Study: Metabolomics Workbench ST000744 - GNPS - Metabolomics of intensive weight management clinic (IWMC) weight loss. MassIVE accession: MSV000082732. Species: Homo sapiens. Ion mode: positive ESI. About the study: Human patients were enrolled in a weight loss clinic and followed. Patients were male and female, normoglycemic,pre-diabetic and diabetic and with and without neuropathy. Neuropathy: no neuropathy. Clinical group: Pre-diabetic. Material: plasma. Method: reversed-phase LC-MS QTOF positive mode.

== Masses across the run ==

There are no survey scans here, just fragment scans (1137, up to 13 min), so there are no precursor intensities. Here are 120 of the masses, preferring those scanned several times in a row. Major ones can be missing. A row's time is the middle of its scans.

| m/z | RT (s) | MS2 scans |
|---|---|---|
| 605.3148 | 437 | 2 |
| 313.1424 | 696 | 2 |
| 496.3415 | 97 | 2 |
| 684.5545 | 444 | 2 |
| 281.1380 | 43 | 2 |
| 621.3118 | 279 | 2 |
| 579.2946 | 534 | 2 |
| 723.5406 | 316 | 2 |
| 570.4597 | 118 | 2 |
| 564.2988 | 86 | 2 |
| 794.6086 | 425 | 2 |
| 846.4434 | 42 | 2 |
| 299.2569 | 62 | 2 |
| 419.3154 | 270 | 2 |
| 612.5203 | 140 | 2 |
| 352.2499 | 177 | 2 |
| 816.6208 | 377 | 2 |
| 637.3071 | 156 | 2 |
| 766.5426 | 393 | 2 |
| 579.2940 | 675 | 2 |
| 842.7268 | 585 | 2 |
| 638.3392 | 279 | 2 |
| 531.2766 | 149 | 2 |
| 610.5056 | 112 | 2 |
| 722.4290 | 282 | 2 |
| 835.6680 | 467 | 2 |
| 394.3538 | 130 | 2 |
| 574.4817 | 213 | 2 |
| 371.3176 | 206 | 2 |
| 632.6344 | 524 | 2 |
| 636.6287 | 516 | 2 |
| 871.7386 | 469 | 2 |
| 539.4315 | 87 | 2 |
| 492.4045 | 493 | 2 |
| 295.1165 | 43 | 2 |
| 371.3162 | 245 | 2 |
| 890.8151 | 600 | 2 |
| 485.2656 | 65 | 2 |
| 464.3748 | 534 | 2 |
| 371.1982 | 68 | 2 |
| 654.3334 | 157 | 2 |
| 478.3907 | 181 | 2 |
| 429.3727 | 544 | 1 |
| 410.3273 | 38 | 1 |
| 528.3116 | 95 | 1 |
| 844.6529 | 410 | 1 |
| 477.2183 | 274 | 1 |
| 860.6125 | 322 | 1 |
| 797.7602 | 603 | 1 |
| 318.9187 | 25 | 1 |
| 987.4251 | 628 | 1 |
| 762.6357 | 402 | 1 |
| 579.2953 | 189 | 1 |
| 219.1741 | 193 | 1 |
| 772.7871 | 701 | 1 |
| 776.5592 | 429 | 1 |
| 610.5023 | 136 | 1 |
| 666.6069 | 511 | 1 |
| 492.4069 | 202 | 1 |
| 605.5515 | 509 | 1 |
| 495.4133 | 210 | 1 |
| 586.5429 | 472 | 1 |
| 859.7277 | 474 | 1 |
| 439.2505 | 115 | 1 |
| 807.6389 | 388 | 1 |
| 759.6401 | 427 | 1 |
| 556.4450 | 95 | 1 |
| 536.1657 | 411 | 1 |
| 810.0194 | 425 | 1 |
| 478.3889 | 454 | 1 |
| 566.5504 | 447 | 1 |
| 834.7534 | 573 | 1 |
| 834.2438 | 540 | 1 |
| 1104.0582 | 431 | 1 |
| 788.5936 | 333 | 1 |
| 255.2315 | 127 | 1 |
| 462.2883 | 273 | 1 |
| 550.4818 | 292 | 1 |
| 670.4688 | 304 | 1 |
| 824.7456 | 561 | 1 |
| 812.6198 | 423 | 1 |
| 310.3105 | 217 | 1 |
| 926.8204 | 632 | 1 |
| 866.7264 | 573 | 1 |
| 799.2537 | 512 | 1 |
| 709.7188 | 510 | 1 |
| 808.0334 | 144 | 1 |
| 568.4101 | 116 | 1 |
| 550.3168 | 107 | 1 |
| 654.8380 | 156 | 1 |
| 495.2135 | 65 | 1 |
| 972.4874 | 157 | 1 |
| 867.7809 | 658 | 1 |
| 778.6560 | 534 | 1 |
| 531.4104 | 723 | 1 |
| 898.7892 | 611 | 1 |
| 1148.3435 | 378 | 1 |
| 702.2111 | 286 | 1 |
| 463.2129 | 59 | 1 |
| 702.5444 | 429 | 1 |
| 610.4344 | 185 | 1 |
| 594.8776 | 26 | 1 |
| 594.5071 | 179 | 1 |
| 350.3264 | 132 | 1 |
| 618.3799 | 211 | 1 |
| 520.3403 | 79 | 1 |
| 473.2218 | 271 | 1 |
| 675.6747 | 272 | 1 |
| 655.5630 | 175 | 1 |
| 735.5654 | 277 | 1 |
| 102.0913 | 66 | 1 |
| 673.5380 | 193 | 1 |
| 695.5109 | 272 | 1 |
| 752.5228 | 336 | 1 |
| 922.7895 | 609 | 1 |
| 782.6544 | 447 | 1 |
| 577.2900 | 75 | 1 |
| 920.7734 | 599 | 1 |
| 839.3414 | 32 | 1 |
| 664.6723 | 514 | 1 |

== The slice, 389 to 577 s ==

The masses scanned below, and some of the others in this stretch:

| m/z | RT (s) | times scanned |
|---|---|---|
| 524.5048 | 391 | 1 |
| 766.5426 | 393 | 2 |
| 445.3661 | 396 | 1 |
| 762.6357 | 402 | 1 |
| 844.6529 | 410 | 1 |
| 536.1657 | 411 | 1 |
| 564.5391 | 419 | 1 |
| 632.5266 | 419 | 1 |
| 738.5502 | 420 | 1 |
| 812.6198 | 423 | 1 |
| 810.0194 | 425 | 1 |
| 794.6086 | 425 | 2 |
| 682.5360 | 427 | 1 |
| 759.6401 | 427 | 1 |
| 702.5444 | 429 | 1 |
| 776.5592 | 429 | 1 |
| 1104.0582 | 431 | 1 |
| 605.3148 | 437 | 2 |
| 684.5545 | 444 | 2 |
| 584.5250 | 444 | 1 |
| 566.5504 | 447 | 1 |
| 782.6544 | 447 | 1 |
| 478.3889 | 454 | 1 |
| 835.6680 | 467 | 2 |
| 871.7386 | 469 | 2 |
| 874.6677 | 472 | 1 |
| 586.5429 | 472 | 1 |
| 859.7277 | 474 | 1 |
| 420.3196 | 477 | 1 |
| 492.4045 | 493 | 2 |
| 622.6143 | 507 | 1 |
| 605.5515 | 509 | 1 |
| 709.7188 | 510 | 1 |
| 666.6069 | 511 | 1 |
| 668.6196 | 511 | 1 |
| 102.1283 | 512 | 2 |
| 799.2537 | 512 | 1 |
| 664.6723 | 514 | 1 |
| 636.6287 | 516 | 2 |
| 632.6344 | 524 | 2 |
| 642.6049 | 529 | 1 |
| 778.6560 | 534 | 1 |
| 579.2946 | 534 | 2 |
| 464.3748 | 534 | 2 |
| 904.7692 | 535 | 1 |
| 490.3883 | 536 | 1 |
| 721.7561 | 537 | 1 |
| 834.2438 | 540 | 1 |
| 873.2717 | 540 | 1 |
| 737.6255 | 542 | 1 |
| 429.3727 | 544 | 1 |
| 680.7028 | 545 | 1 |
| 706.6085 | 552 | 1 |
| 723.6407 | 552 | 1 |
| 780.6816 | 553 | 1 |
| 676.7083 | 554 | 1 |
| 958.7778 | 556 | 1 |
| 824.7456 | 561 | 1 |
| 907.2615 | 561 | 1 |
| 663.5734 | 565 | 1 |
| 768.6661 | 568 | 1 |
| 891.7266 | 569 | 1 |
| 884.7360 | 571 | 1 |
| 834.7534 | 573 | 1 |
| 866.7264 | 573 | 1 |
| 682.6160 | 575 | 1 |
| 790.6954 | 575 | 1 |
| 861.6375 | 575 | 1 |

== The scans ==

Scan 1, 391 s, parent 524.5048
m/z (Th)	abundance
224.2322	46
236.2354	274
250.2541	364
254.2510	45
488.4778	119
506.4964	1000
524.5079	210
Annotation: Tentatively the lipid Cer 33:1;O2 (C33H65NO3, [M+H]+). Confidence 0.51.
Annotated peaks: 524.5079 C33H66NO3+ precursor | 506.4964 C33H64NO2+ loss of H2O | 250.2541 C17H32N+ | 236.2354 C16H30N+

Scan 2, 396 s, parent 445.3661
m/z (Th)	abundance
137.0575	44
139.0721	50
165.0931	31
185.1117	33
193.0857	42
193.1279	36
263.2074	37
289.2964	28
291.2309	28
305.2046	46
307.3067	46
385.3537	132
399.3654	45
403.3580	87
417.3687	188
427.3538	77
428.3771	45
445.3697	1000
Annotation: Tentative composition C29H49O3+. This scan alone may not settle the call.

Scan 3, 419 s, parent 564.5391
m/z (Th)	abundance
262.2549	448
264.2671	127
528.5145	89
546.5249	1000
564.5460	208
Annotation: Tentatively the lipid Cer 36:2;O2 (C36H69NO3, [M+H]+). Confidence 0.58.
Annotated peaks: 546.5249 C36H68NO2+ loss of H2O | 528.5145 C36H66NO+ loss of 2 H2O | 264.2671 C18H34N+

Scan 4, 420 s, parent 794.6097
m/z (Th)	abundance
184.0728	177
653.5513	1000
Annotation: Tentatively the lipid PC O-38:5 (C46H84NO7P, [M+H]+). Confidence 0.50.
Annotated peaks: 184.0728 C5H15NO4P+

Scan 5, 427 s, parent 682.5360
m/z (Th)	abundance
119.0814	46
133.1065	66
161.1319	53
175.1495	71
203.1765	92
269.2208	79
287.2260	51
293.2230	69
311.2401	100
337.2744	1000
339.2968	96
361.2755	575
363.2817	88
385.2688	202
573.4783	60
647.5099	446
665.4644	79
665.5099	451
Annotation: Losses from the precursor: NH3 to 665.5099. Small ions: 161.1319 C12H17+.

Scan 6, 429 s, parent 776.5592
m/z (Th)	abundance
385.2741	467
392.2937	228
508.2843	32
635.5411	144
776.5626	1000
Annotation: Tentatively the lipid PE O-40:7 (C45H78NO7P, [M+H]+). Confidence 0.51.
Annotated peaks: 776.5626 C45H79NO7P+ precursor | 635.5411 C43H71O3+ loss of C2H8NO4P | 508.2843 C27H43NO6P+ | 385.2741 C25H37O3+

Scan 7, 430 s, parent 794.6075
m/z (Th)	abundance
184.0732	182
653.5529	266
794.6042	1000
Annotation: C46H85NO7P+; most likely C46H84NO7P as [M+H]+. No structure assigned. Confidence 0.84. Likely class: Glycerophospholipids.
Annotated peaks: 794.6042 C46H85NO7P+ precursor | 653.5529 C43H73O4+ | 184.0732 C5H15NO4P+

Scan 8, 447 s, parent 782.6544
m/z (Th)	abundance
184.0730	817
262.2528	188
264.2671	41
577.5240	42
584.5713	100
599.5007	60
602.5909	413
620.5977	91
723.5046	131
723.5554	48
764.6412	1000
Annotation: Losses from the precursor: H2O to 764.6412, C6H12O6 to 602.5909.

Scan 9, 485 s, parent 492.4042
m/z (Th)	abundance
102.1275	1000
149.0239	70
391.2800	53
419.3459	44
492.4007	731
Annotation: Tentative composition C30H54NO4+. This scan alone may not settle the call. Confidence 0.71.
Annotated peaks: 492.4007 C30H54NO4+ precursor | 149.0239 C8H5O3+ | 102.1275 C6H16N+

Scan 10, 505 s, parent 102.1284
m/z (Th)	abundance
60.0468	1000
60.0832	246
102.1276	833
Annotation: Tentative composition C6H16N+. Much of the strong signal is not assigned to this ion.

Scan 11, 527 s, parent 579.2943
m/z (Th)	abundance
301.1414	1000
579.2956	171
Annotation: Tentative composition C32H44NaO8+. This scan alone may not settle the call. Confidence 0.76.

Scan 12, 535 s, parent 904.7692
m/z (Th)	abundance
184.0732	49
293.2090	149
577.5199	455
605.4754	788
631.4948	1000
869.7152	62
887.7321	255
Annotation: Tentative composition C55H102NO8+.
Annotated peaks: 887.7321 C55H99O8+ loss of NH3 | 869.7152 C55H97O7+ loss of H2O + NH3 | 631.4948 C39H67O6+ | 605.4754 C37H65O6+ | 577.5199 C37H69O4+ | 293.2090 C18H29O3+

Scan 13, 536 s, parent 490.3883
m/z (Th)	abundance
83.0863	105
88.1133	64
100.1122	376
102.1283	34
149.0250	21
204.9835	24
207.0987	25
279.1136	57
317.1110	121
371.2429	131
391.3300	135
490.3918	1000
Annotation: Small ions: 102.1283 C6H16N+, 100.1122 C6H14N+, 83.0863 C6H11+.

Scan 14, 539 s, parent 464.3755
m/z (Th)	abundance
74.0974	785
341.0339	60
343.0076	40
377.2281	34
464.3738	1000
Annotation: Tentative composition C28H50NO4+. This scan alone may not settle the call. Confidence 0.73.
Annotated peaks: 464.3738 C28H50NO4+ precursor | 74.0974 C4H12N+

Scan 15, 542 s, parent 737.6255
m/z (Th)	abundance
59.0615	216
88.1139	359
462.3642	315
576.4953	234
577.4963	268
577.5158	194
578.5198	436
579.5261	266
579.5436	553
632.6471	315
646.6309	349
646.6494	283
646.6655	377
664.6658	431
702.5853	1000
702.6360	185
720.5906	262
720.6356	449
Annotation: Losses from the precursor: H2O + NH3 to 702.5853. Small ions: 59.0615 C2H7N2+.

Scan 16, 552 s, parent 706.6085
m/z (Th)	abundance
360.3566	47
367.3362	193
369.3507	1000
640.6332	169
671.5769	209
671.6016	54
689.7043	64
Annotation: Probably CE 20:4;O, C47H76O3, as [M+NH4]+. Confidence 0.90.
Annotated peaks: 671.5769 C47H75O2+ loss of H2O + NH3 | 369.3507 C27H45+ | 367.3362 C27H43+

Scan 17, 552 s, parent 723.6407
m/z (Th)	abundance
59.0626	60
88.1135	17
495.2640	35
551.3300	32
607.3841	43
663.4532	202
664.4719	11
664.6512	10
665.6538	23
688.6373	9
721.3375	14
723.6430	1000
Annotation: Tentative composition C47H83N2O3+. Another ion of the same compound would help confirm this.

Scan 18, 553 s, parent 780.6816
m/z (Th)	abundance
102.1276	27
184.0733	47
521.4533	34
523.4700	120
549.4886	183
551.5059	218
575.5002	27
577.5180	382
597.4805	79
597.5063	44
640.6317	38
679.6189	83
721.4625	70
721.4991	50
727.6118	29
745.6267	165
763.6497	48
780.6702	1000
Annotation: Losses from the precursor: NH3 to 763.6497. Small ions: 102.1276 C6H16N+.

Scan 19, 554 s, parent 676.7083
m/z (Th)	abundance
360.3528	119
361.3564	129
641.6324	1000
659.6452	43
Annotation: Reads as inorganic or metal-containing ion. Confidence 0.80.

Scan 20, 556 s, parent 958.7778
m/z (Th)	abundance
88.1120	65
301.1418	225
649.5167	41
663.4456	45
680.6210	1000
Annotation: Tentative composition C56H105NNaO9+. Another ion of the same compound would help confirm this. Confidence 0.58.
Annotated peaks: 680.6210 C42H82NO5+ | 663.4456 C36H64NaO9+ | 88.1120 C5H14N+

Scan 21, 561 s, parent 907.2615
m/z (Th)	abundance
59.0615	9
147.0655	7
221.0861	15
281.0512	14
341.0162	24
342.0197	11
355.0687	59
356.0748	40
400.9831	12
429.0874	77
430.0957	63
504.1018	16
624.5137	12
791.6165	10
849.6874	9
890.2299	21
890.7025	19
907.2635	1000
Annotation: Losses from the precursor: NH3 to 890.2299. Small ions: 59.0615 C2H7N2+.

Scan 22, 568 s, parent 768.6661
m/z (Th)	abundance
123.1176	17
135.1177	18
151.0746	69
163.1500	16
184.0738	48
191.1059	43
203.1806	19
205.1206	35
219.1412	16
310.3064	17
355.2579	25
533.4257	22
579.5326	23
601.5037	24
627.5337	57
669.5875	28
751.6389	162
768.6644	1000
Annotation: Tentative composition C53H86NO2+. Confidence 0.75. Likely class: Prenol lipids.
Annotated peaks: 768.6644 C53H86NO2+ precursor | 751.6389 C53H83O2+ loss of NH3 | 205.1206 C13H17O2+ | 203.1806 C15H23+ | 191.1059 C12H15O2+ | 151.0746 C9H11O2+ | 135.1177 C10H15+ | 123.1176 C9H15+

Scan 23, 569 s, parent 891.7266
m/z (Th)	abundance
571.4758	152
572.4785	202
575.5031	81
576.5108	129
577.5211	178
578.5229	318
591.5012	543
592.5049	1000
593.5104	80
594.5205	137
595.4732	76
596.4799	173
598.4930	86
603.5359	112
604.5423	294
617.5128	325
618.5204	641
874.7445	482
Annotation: Tentative composition C57H96NO6+. The selected precursor is its M+1 isotope peak. Confidence 0.53.

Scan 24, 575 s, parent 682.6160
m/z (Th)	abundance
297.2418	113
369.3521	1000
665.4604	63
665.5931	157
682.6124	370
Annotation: Probably CE 18:2;O, C45H76O3, as [M+NH4]+. Confidence 0.84.
Annotated peaks: 682.6124 C45H80NO3+ precursor | 369.3521 C27H45+ | 297.2418 C18H33O3+

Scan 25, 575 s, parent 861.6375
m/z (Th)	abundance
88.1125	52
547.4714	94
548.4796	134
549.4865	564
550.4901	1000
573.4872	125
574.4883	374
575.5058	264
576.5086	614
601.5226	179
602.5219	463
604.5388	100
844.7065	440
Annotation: Tentative composition C53H90KO6+.
Annotated peaks: 601.5226 C39H69O4+ | 575.5058 C37H67O4+ | 573.4872 C37H65O4+ | 549.4865 C35H65O4+ | 547.4714 C35H63O4+

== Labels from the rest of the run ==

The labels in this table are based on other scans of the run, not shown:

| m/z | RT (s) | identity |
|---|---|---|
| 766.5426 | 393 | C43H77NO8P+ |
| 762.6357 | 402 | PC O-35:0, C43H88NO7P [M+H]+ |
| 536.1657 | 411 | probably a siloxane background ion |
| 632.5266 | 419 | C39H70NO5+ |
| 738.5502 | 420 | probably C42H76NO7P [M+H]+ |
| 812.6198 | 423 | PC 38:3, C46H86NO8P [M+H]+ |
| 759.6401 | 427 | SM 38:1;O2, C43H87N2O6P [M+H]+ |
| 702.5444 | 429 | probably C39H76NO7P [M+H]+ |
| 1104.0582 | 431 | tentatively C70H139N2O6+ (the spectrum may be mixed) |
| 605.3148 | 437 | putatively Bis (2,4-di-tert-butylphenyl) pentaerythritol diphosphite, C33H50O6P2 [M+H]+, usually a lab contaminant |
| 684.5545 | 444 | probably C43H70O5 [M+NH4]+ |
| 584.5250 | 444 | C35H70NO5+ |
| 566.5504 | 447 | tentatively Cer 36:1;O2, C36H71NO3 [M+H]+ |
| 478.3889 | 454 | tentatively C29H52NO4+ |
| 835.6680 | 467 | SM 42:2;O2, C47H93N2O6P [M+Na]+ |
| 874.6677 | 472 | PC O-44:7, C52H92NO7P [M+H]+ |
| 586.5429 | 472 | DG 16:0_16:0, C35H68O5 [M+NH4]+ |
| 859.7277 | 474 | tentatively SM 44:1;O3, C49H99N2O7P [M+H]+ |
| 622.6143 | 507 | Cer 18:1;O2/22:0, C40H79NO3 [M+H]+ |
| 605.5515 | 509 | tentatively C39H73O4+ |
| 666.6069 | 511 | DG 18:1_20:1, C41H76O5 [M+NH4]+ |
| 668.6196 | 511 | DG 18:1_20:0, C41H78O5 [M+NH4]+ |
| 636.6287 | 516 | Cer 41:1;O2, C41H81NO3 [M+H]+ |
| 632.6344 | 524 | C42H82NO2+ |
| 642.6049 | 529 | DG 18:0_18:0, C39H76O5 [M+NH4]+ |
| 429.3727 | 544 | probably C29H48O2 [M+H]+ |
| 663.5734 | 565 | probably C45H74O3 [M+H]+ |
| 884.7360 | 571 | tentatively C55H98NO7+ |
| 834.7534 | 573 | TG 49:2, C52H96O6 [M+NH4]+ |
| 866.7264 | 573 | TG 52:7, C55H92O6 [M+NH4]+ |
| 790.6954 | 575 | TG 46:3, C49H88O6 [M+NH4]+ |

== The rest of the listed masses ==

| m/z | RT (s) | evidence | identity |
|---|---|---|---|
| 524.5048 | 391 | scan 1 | tentatively Cer 33:1;O2, C33H65NO3 [M+H]+ |
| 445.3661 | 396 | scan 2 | tentatively C29H49O3+ |
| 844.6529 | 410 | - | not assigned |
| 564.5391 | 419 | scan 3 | tentatively Cer 36:2;O2, C36H69NO3 [M+H]+ |
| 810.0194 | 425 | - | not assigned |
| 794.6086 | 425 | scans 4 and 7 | tentatively PC O-38:5, C46H84NO7P [M+H]+ |
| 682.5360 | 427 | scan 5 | not assigned |
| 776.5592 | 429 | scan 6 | tentatively PE O-40:7, C45H78NO7P [M+H]+ |
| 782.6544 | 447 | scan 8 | not assigned |
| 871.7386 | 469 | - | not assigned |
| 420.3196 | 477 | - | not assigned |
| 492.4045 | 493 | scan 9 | tentatively C30H54NO4+ |
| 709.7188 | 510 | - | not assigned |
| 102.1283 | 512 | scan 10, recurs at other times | tentatively C6H16N+ (the spectrum may be mixed) (perhaps background, or a peak's tail) |
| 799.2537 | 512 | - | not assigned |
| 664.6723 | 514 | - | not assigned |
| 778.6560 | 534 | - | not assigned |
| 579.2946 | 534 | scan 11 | tentatively C32H44NaO8+ |
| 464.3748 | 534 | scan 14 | tentatively C28H50NO4+ |
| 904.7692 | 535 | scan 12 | tentatively C55H102NO8+ |
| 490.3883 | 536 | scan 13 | not assigned |
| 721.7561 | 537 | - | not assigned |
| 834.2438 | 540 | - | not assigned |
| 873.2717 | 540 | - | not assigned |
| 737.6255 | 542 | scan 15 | not assigned |
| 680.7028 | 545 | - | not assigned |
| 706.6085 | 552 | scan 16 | likely CE 20:4;O, C47H76O3 [M+NH4]+ |
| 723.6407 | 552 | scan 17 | tentatively C47H83N2O3+ |
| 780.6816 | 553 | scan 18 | not assigned |
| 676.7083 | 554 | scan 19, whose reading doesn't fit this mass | not assigned |
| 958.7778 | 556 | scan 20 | tentatively C56H105NNaO9+ |
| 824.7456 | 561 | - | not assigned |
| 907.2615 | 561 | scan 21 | not assigned |
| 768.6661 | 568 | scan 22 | tentatively C53H86NO2+ |
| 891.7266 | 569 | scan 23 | perhaps an isotope peak of C57H96NO6+ |
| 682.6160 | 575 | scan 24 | likely CE 18:2;O, C45H76O3 [M+NH4]+ |
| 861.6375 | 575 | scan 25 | tentatively C53H90KO6+ |